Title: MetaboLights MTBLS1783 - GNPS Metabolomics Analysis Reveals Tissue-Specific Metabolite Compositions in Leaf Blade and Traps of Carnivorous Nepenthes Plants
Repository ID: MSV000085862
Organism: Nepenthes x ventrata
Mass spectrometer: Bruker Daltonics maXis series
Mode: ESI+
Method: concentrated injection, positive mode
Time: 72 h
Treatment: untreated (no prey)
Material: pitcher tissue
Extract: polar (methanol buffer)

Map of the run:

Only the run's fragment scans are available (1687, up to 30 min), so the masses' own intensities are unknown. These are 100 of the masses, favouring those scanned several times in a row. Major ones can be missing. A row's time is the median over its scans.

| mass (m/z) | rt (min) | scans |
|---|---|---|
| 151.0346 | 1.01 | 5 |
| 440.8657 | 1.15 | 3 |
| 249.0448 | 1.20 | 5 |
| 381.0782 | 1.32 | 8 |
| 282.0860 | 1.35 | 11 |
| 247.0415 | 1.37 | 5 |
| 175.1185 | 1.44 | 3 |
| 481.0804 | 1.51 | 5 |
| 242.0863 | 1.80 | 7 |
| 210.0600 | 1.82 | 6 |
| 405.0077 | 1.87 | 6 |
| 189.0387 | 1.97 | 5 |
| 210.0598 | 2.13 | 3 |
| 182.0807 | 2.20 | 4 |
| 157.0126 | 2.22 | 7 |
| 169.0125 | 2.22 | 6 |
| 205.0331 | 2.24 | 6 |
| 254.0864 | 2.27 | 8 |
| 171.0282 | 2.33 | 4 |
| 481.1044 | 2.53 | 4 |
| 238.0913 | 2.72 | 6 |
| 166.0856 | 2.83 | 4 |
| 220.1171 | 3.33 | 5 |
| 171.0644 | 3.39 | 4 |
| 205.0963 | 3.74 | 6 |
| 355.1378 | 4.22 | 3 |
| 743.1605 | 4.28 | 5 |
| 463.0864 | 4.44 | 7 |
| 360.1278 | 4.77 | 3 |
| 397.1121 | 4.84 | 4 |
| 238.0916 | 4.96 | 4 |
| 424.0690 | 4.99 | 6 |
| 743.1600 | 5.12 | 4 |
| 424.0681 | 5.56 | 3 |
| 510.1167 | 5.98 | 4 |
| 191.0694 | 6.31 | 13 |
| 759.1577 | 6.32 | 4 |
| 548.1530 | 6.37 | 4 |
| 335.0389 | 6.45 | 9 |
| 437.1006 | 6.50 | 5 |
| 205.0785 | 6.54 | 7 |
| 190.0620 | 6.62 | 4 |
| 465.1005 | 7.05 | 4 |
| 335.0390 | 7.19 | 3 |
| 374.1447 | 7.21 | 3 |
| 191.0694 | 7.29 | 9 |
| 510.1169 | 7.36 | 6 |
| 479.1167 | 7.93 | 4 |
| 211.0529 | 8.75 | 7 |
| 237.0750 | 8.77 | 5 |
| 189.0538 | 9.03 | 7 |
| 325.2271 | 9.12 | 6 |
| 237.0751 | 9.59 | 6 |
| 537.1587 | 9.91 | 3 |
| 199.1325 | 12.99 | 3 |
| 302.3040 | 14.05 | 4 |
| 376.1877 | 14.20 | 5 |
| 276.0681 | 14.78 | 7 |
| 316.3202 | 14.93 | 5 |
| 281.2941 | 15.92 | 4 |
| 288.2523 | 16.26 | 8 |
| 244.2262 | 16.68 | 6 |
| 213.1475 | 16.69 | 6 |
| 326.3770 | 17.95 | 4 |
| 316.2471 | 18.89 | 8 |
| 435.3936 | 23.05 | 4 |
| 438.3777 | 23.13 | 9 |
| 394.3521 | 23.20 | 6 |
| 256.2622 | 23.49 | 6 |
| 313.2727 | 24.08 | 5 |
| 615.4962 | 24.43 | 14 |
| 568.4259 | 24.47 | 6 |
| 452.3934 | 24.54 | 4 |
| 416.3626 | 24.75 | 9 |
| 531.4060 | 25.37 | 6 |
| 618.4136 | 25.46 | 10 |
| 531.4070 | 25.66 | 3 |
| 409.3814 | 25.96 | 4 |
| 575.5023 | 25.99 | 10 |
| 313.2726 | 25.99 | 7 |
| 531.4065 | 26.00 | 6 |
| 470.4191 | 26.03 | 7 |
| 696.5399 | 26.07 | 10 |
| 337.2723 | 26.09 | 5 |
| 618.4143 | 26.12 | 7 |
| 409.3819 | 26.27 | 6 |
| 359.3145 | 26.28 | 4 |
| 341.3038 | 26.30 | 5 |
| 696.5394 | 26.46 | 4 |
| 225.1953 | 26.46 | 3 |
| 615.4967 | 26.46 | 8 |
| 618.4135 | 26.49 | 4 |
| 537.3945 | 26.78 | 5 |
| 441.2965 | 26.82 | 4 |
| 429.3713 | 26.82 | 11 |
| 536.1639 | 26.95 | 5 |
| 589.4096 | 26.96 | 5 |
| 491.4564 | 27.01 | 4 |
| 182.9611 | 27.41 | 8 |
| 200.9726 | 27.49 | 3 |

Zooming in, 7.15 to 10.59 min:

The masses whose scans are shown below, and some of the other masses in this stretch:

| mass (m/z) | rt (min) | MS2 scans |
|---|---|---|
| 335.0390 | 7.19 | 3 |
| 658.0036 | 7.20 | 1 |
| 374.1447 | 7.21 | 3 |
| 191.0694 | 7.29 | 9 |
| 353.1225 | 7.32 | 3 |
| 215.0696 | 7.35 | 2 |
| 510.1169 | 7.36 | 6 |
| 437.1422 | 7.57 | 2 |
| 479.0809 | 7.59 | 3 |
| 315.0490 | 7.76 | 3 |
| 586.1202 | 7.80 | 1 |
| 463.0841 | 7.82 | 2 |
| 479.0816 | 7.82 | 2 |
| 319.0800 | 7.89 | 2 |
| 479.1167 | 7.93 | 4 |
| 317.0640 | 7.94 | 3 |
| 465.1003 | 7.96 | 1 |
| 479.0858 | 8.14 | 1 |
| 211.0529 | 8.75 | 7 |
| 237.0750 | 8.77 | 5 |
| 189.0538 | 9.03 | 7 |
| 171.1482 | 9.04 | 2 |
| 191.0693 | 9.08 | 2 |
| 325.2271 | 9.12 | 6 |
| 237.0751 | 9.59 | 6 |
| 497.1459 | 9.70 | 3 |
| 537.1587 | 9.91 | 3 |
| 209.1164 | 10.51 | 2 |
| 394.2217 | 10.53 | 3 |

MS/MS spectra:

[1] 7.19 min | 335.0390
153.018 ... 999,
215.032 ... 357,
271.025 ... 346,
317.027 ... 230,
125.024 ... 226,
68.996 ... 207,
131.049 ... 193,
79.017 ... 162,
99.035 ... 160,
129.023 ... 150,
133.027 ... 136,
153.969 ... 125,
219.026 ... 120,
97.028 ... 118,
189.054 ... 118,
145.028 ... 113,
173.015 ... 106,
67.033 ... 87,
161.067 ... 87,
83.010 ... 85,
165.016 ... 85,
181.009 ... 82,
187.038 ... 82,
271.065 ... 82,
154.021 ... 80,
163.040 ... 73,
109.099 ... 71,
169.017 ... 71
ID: Ion C15H11O9+, likely [M+H]+ of C15H10O9; structure open. (p = 0.94).
Peaks: m/z 68.996 C3HO2+; m/z 79.017 C5H3O+; m/z 97.028 C5H5O2+; m/z 125.024 C6H5O3+; m/z 131.049 C9H7O+; m/z 133.027 C8H5O2+; m/z 145.028 C9H5O2+; m/z 153.018 C7H5O4+; m/z 187.038 C11H7O3+; m/z 189.054 C11H9O3+; m/z 215.032 C12H7O4+; m/z 317.027 C15H9O8+
Structure candidates for C15H10O9 [M+H]+, most likely first: O=C(c1cc(O)c(O)c(O)c1)C1(O)Oc2cc(O)cc(O)c2C1=O (in silico), p=0.09; Hibiscetin, O=c1c(O)c(-c2cc(O)c(O)c(O)c2)oc2c(O)c(O)cc(O)c12, p=0.06; O=C(O)CC1OC(=O)C=C1c1oc2cc(O)cc(O)c2c(=O)c1O, p=0.06; O=C1C(=O)C(OO)(c2ccc(O)c(O)c2)Oc2cc(O)cc(O)c21, p=0.05; other, p=0.74

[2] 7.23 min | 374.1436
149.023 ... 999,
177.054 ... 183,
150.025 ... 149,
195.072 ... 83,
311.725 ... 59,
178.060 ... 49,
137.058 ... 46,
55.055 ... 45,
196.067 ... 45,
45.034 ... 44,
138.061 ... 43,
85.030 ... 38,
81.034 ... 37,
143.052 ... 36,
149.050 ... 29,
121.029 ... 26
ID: Ion C16H24NO9+, likely [M+NH4]+ of C16H20O9; structure open. (p = 0.95).
Peaks: m/z 45.034 C2H5O+; m/z 137.058 C8H9O2+; m/z 149.023 C8H5O3+; m/z 177.054 C10H9O3+
Structure candidates for C16H20O9 [M+NH4]+, most likely first: CCOC(=O)c1ccccc1C(=O)OC1OC(CO)C(O)C(O)C1O (in silico), p=0.17; other, p=0.83

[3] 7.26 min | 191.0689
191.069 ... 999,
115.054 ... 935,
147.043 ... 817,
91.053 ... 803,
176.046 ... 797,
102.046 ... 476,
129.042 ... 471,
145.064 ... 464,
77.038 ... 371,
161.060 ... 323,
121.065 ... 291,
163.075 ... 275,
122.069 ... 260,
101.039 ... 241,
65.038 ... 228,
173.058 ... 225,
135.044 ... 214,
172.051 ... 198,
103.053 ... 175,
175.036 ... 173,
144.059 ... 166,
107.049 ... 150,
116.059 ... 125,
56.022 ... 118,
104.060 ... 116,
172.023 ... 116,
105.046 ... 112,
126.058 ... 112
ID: Composition C11H11O3+; not identified further. (p = 1.00).
Peaks: m/z 65.038 C5H5+; m/z 77.038 C6H5+; m/z 91.053 C7H7+; m/z 101.039 C8H5+; m/z 102.046 C8H6+•; m/z 103.053 C8H7+; m/z 107.049 C7H7O+; m/z 115.054 C9H7+; m/z 121.065 C8H9O+; m/z 135.044 C8H7O2+; m/z 145.064 C10H9O+; m/z 147.043 C9H7O2+; m/z 161.060 C10H9O2+; m/z 163.075 C10H11O2+; m/z 172.051 C11H8O2+•; m/z 176.046 C10H8O3+•; m/z 191.069 precursor

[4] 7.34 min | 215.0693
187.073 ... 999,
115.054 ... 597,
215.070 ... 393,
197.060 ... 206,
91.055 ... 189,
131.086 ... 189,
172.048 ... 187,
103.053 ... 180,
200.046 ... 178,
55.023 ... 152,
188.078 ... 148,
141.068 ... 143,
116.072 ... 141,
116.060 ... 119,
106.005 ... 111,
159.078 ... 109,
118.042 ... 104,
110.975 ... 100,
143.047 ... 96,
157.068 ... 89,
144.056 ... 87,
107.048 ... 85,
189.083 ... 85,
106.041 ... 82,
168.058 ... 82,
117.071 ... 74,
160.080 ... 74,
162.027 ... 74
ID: Ion C13H11O3+, likely [M+H]+ of C13H10O3; structure open.

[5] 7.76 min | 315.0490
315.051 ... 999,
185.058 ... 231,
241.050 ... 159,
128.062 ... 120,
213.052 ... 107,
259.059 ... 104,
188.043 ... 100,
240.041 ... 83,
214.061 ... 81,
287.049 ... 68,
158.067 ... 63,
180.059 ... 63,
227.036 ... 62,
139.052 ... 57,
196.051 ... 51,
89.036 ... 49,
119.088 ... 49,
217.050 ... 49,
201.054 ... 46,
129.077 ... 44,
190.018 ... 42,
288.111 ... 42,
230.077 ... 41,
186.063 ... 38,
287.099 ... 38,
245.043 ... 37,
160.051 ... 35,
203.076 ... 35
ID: Ion C16H11O7+, likely [M+H]+ of C16H10O7; structure open.

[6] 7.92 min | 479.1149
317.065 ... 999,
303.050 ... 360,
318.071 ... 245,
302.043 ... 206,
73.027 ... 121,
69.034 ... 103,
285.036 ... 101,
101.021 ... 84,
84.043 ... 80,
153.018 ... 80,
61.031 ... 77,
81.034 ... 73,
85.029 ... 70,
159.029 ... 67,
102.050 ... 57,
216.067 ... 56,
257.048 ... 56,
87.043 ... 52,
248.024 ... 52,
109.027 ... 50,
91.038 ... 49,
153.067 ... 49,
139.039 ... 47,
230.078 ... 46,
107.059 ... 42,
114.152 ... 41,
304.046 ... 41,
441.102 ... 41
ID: [M+H]+ of C22H22O12. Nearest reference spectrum Isorhamnetin-3-O-glucoside, COc1cc(-c2oc3cc(O)cc(O)c3c(=O)c2OC2OC(CO)C(O)C(O)C2O)ccc1O; the fit is partial, so an isomer is as likely.
Peaks: m/z 69.034 C4H5O+; m/z 73.027 C3H5O2+; m/z 81.034 C5H5O+; m/z 85.029 C4H5O2+; m/z 87.043 C4H7O2+; m/z 109.027 C6H5O2+; m/z 139.039 C7H7O3+; m/z 153.018 C7H5O4+; m/z 285.036 C15H9O6+; m/z 302.043 C15H10O7+•; m/z 303.050 C15H11O7+; m/z 317.065 C16H13O7+

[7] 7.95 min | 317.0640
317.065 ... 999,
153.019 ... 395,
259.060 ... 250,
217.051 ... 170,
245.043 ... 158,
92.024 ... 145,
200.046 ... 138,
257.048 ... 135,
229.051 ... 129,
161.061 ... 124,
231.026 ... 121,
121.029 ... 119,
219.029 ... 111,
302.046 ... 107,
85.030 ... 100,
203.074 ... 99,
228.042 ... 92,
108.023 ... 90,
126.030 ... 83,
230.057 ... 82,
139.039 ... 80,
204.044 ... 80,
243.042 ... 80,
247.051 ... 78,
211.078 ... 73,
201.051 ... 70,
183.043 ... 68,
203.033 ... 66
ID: Composition C16H13O7+; not identified further. (p = 1.00).
Peaks: m/z 92.024 C6H4O+•; m/z 121.029 C7H5O2+; m/z 126.030 C6H6O3+•; m/z 139.039 C7H7O3+; m/z 153.019 C7H5O4+; m/z 183.043 C12H7O2+; m/z 200.046 C12H8O3+•; m/z 203.033 C11H7O4+; m/z 219.029 C11H7O5+; m/z 228.042 C13H8O4+•; m/z 229.051 C13H9O4+; m/z 230.057 C13H10O4+•; m/z 245.043 C13H9O5+; m/z 259.060 C14H11O5+; m/z 317.065 precursor

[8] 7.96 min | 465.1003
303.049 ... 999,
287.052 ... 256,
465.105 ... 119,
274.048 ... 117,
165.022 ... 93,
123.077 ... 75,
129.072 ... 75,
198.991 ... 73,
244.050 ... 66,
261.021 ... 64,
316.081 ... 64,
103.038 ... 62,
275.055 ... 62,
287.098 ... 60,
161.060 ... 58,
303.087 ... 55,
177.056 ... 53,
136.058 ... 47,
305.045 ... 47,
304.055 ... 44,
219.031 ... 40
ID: Composition C21H21O12+; not identified further. (p = 0.99). Class: Flavonoids.
Peaks: m/z 103.038 C4H7O3+; m/z 161.060 C10H9O2+; m/z 274.048 C14H10O6+•; m/z 275.055 C14H11O6+; m/z 287.052 C15H11O6+; m/z 303.049 C15H11O7+; m/z 303.087 C16H15O6+; m/z 465.105 precursor

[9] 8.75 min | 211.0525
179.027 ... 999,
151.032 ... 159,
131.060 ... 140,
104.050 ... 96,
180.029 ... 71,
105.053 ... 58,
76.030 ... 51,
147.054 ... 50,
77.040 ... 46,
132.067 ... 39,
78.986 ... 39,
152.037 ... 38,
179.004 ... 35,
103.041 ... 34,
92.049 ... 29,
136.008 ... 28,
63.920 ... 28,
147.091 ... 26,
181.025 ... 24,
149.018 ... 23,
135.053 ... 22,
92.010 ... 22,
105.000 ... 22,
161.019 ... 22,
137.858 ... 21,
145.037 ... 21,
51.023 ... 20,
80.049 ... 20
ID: Ion C9H11N2O2S+, likely [M+H]+ of C9H10N2O2S; structure open. (p = 0.94).
Peaks: m/z 104.050 C7H6N+; m/z 131.060 C8H7N2+; m/z 147.054 C8H7N2O+; m/z 151.032 C7H7N2S+; m/z 179.027 C8H7N2OS+

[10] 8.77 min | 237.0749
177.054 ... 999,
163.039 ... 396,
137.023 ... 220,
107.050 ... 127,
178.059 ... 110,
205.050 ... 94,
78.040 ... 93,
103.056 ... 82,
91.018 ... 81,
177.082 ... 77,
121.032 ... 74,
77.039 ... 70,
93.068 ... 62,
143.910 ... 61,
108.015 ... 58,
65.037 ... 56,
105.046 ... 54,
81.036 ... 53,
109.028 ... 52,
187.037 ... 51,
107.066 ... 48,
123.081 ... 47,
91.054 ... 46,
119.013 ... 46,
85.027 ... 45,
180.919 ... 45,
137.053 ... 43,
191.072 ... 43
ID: Ion C12H13O5+, likely [M+H]+ of C12H12O5; structure open. (p = 0.94).
Peaks: m/z 77.039 C6H5+; m/z 85.027 C4H5O2+; m/z 91.054 C7H7+; m/z 107.050 C7H7O+; m/z 109.028 C6H5O2+; m/z 123.081 C8H11O+; m/z 137.023 C7H5O3+; m/z 163.039 C9H7O3+; m/z 177.054 C10H9O3+; m/z 205.050 C11H9O4+

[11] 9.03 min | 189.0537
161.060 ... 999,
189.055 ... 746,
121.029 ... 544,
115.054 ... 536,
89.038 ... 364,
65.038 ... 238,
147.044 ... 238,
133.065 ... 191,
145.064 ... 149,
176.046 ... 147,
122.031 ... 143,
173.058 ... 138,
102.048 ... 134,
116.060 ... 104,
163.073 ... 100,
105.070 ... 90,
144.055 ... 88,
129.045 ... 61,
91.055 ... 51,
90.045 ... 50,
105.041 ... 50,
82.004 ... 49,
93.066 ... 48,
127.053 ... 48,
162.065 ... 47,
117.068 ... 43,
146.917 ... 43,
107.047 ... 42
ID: Composition C11H9O3+; not identified further. (p = 1.00).
Peaks: m/z 65.038 C5H5+; m/z 89.038 C7H5+; m/z 91.055 C7H7+; m/z 105.070 C8H9+; m/z 115.054 C9H7+; m/z 121.029 C7H5O2+; m/z 127.053 C10H7+; m/z 133.065 C9H9O+; m/z 145.064 C10H9O+; m/z 147.044 C9H7O2+; m/z 161.060 C10H9O2+; m/z 176.046 C10H8O3+•; m/z 189.055 precursor

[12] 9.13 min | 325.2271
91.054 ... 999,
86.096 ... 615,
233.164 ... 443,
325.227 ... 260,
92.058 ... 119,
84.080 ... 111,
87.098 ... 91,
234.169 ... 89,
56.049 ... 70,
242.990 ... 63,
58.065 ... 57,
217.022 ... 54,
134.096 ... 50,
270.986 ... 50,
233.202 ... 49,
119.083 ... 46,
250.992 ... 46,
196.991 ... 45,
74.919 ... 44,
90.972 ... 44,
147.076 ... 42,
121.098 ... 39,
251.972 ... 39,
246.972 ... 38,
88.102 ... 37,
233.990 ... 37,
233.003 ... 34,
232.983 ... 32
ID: C21H29N2O, [M]+: Denatonium or an isomer (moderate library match). CC[N+](CC)(CC(=O)Nc1c(C)cccc1C)Cc1ccccc1.
Peaks: m/z 56.049 C3H6N+; m/z 58.065 C3H8N+; m/z 84.080 C5H10N+; m/z 86.096 C5H12N+; m/z 91.054 C7H7+; m/z 233.164 C14H21N2O+; m/z 325.227 precursor

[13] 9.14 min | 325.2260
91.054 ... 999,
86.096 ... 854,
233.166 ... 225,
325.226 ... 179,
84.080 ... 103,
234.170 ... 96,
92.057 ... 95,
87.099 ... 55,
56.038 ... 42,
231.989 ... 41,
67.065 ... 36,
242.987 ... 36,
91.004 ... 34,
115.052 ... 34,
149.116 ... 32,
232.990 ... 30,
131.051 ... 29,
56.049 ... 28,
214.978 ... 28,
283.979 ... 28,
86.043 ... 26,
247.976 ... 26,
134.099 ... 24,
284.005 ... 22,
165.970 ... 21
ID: C21H29N2O, seen as [M]+. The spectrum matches Denatonium, CC[N+](CC)(CC(=O)Nc1c(C)cccc1C)Cc1ccccc1 (MSI level 2).
Peaks: m/z 56.049 C3H6N+; m/z 84.080 C5H10N+; m/z 86.096 C5H12N+; m/z 91.054 C7H7+ benzyl/tropylium; m/z 233.166 C14H21N2O+; m/z 325.226 precursor

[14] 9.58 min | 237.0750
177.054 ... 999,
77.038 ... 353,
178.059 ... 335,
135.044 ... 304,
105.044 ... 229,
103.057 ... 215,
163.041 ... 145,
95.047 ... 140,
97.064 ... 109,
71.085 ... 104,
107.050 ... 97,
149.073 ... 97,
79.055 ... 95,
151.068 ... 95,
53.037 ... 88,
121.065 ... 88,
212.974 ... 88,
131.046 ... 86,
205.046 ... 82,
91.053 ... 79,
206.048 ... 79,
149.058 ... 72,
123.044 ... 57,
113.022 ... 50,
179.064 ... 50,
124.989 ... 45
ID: Ion C12H13O5+, likely [M+H]+ of C12H12O5; structure open. (p = 0.95).
Peaks: m/z 53.037 C4H5+; m/z 77.038 C6H5+; m/z 79.055 C6H7+; m/z 91.053 C7H7+; m/z 97.064 C6H9O+; m/z 107.050 C7H7O+; m/z 121.065 C8H9O+; m/z 123.044 C7H7O2+; m/z 135.044 C8H7O2+; m/z 149.058 C9H9O2+; m/z 177.054 C10H9O3+

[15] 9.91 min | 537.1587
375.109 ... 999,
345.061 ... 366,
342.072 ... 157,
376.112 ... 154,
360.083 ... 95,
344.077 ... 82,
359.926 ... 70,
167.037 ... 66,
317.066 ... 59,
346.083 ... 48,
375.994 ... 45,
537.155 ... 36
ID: Ion C25H29O13+, likely [M+H]+ of C25H28O13; structure open. (p = 0.97).
Peaks: m/z 317.066 C16H13O7+; m/z 342.072 C18H14O7+•; m/z 345.061 C17H13O8+; m/z 375.109 C19H19O8+; m/z 537.155 precursor

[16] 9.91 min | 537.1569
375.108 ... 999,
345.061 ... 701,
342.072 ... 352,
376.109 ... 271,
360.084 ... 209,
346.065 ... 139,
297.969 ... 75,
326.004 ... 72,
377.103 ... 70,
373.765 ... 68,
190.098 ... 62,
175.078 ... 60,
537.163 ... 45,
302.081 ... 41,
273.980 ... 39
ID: Composition C25H29O13+; not identified further. This scan alone may not settle the call. (p = 0.94).
Peaks: m/z 342.072 C18H14O7+•; m/z 345.061 C17H13O8+; m/z 360.084 C18H16O8+•; m/z 375.108 C19H19O8+; m/z 377.103 C22H17O6+; m/z 537.163 precursor
Structure candidates for C25H28O13 [M+H]+, most likely first: Galactobuxin, COc1cc(-c2oc3cc(OC)c(OC)c(O)c3c(=O)c2OC)ccc1OC1OC(CO)C(O)C(O)C1O, p=0.27; 5,4'-Dihidroxy-7,8,2',3'-tetramethoxy flavone 5-glucoside, COc1cc(OC2OC(CO)C(O)C(O)C2O)c2c(=O)cc(-c3ccc(O)c(OC)c3OC)oc2c1OC, p=0.10; COc1ccc(OC)c(-c2oc3cc(OC)c(OC)c(O)c3c(=O)c2OC2OC(CO)C(O)C(O)C2O)c1, p=0.04; other, p=0.59

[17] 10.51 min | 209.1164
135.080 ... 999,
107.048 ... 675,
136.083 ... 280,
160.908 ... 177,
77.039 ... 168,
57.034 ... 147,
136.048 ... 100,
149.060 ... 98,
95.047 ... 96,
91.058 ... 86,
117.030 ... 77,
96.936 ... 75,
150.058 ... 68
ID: Ion C12H17O3+, likely [M+H]+ of C12H16O3; structure open. (p = 0.94).
Peaks: m/z 57.034 C3H5O+; m/z 77.039 C6H5+; m/z 107.048 C7H7O+; m/z 135.080 C9H11O+; m/z 149.060 C9H9O2+

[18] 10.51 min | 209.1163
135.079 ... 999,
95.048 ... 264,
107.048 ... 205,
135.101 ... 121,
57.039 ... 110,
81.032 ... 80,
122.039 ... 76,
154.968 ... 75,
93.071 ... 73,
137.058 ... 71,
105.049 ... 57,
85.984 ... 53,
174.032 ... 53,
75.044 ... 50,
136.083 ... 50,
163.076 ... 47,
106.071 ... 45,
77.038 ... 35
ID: Ion C12H17O3+, likely [M+H]+ of C12H16O3; structure open. This scan alone may not settle the call. (p = 0.91).
Peaks: m/z 75.044 C3H7O2+; m/z 95.048 C6H7O+; m/z 107.048 C7H7O+; m/z 135.079 C9H11O+

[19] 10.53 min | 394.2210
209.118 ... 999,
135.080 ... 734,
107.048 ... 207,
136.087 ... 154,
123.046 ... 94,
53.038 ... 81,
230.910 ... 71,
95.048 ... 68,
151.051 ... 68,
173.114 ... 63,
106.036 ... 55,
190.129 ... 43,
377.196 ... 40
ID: C21H28O6, [M+NH4]+: Bisphenol A bis(2,3-dihydroxypropyl) ether or an isomer (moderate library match). c1cc(OCC(O)CO)ccc1C(C)(C)c1ccc(OCC(O)CO)cc1.
Peaks: m/z 95.048 C6H7O+; m/z 107.048 C7H7O+; m/z 135.080 C9H11O+; m/z 209.118 C12H17O3+; m/z 377.196 C21H29O6+

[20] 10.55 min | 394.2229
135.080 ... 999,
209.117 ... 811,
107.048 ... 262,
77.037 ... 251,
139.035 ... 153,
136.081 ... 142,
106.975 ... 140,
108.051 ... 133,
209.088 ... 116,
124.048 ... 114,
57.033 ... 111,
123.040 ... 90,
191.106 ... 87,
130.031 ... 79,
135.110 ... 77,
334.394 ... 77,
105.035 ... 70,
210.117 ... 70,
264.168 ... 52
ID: Likely Bisphenol A bis(2,3-dihydroxypropyl) ether, CC(C)(c1ccc(OCC(O)CO)cc1)c1ccc(OCC(O)CO)cc1 (C21H28O6, [M+NH4]+). This scan alone may not settle the call. (p = 0.76).
Peaks: m/z 57.033 C3H5O+; m/z 77.037 C6H5+ phenyl; m/z 107.048 C7H7O+; m/z 135.080 C9H11O+; m/z 191.106 C12H15O2+; m/z 209.117 C12H17O3+
Structure candidates for C21H28O6 [M+NH4]+, most likely first: Bisphenol A bis(2,3-dihydroxypropyl) ether, CC(C)(c1ccc(OCC(O)CO)cc1)c1ccc(OCC(O)CO)cc1, p=0.76; other, p=0.24

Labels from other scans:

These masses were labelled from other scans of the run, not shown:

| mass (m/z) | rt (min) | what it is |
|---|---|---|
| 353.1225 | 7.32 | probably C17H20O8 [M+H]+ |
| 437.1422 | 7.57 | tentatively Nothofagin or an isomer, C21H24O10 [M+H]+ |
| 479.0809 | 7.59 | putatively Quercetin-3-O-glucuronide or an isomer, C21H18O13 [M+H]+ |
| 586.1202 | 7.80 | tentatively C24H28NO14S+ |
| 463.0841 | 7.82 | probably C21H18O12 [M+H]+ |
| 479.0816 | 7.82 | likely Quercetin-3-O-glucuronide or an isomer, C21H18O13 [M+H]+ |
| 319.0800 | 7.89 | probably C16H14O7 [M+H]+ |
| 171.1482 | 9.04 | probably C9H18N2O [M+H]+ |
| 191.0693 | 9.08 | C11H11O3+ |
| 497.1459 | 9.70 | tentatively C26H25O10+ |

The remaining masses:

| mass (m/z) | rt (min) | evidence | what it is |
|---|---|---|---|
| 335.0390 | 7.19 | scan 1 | probably C15H10O9 [M+H]+ |
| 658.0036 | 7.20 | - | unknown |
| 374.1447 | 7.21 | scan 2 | probably C16H20O9 [M+NH4]+ |
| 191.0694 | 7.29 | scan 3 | C11H11O3+ |
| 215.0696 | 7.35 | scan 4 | probably C13H10O3 [M+H]+ |
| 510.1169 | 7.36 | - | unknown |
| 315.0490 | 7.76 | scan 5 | probably C16H10O7 [M+H]+ |
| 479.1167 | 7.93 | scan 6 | tentatively Isorhamnetin-3-O-glucoside or an isomer, C22H22O12 [M+H]+ |
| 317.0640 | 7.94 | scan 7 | C16H13O7+ |
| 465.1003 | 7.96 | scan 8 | C21H21O12+ |
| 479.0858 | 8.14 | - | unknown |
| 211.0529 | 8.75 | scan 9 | probably C9H10N2O2S [M+H]+ |
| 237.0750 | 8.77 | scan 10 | probably C12H12O5 [M+H]+ |
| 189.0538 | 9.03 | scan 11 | C11H9O3+ |
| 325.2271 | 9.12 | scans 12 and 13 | putatively Denatonium, C21H29N2O [M]+, usually a lab contaminant |
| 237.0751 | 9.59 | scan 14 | probably C12H12O5 [M+H]+ |
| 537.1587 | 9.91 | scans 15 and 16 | probably C25H28O13 [M+H]+ |
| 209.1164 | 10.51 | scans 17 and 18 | probably C12H16O3 [M+H]+ |
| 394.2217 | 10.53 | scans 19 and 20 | likely Bisphenol A bis(2,3-dihydroxypropyl) ether, C21H28O6 [M+NH4]+, usually a lab contaminant |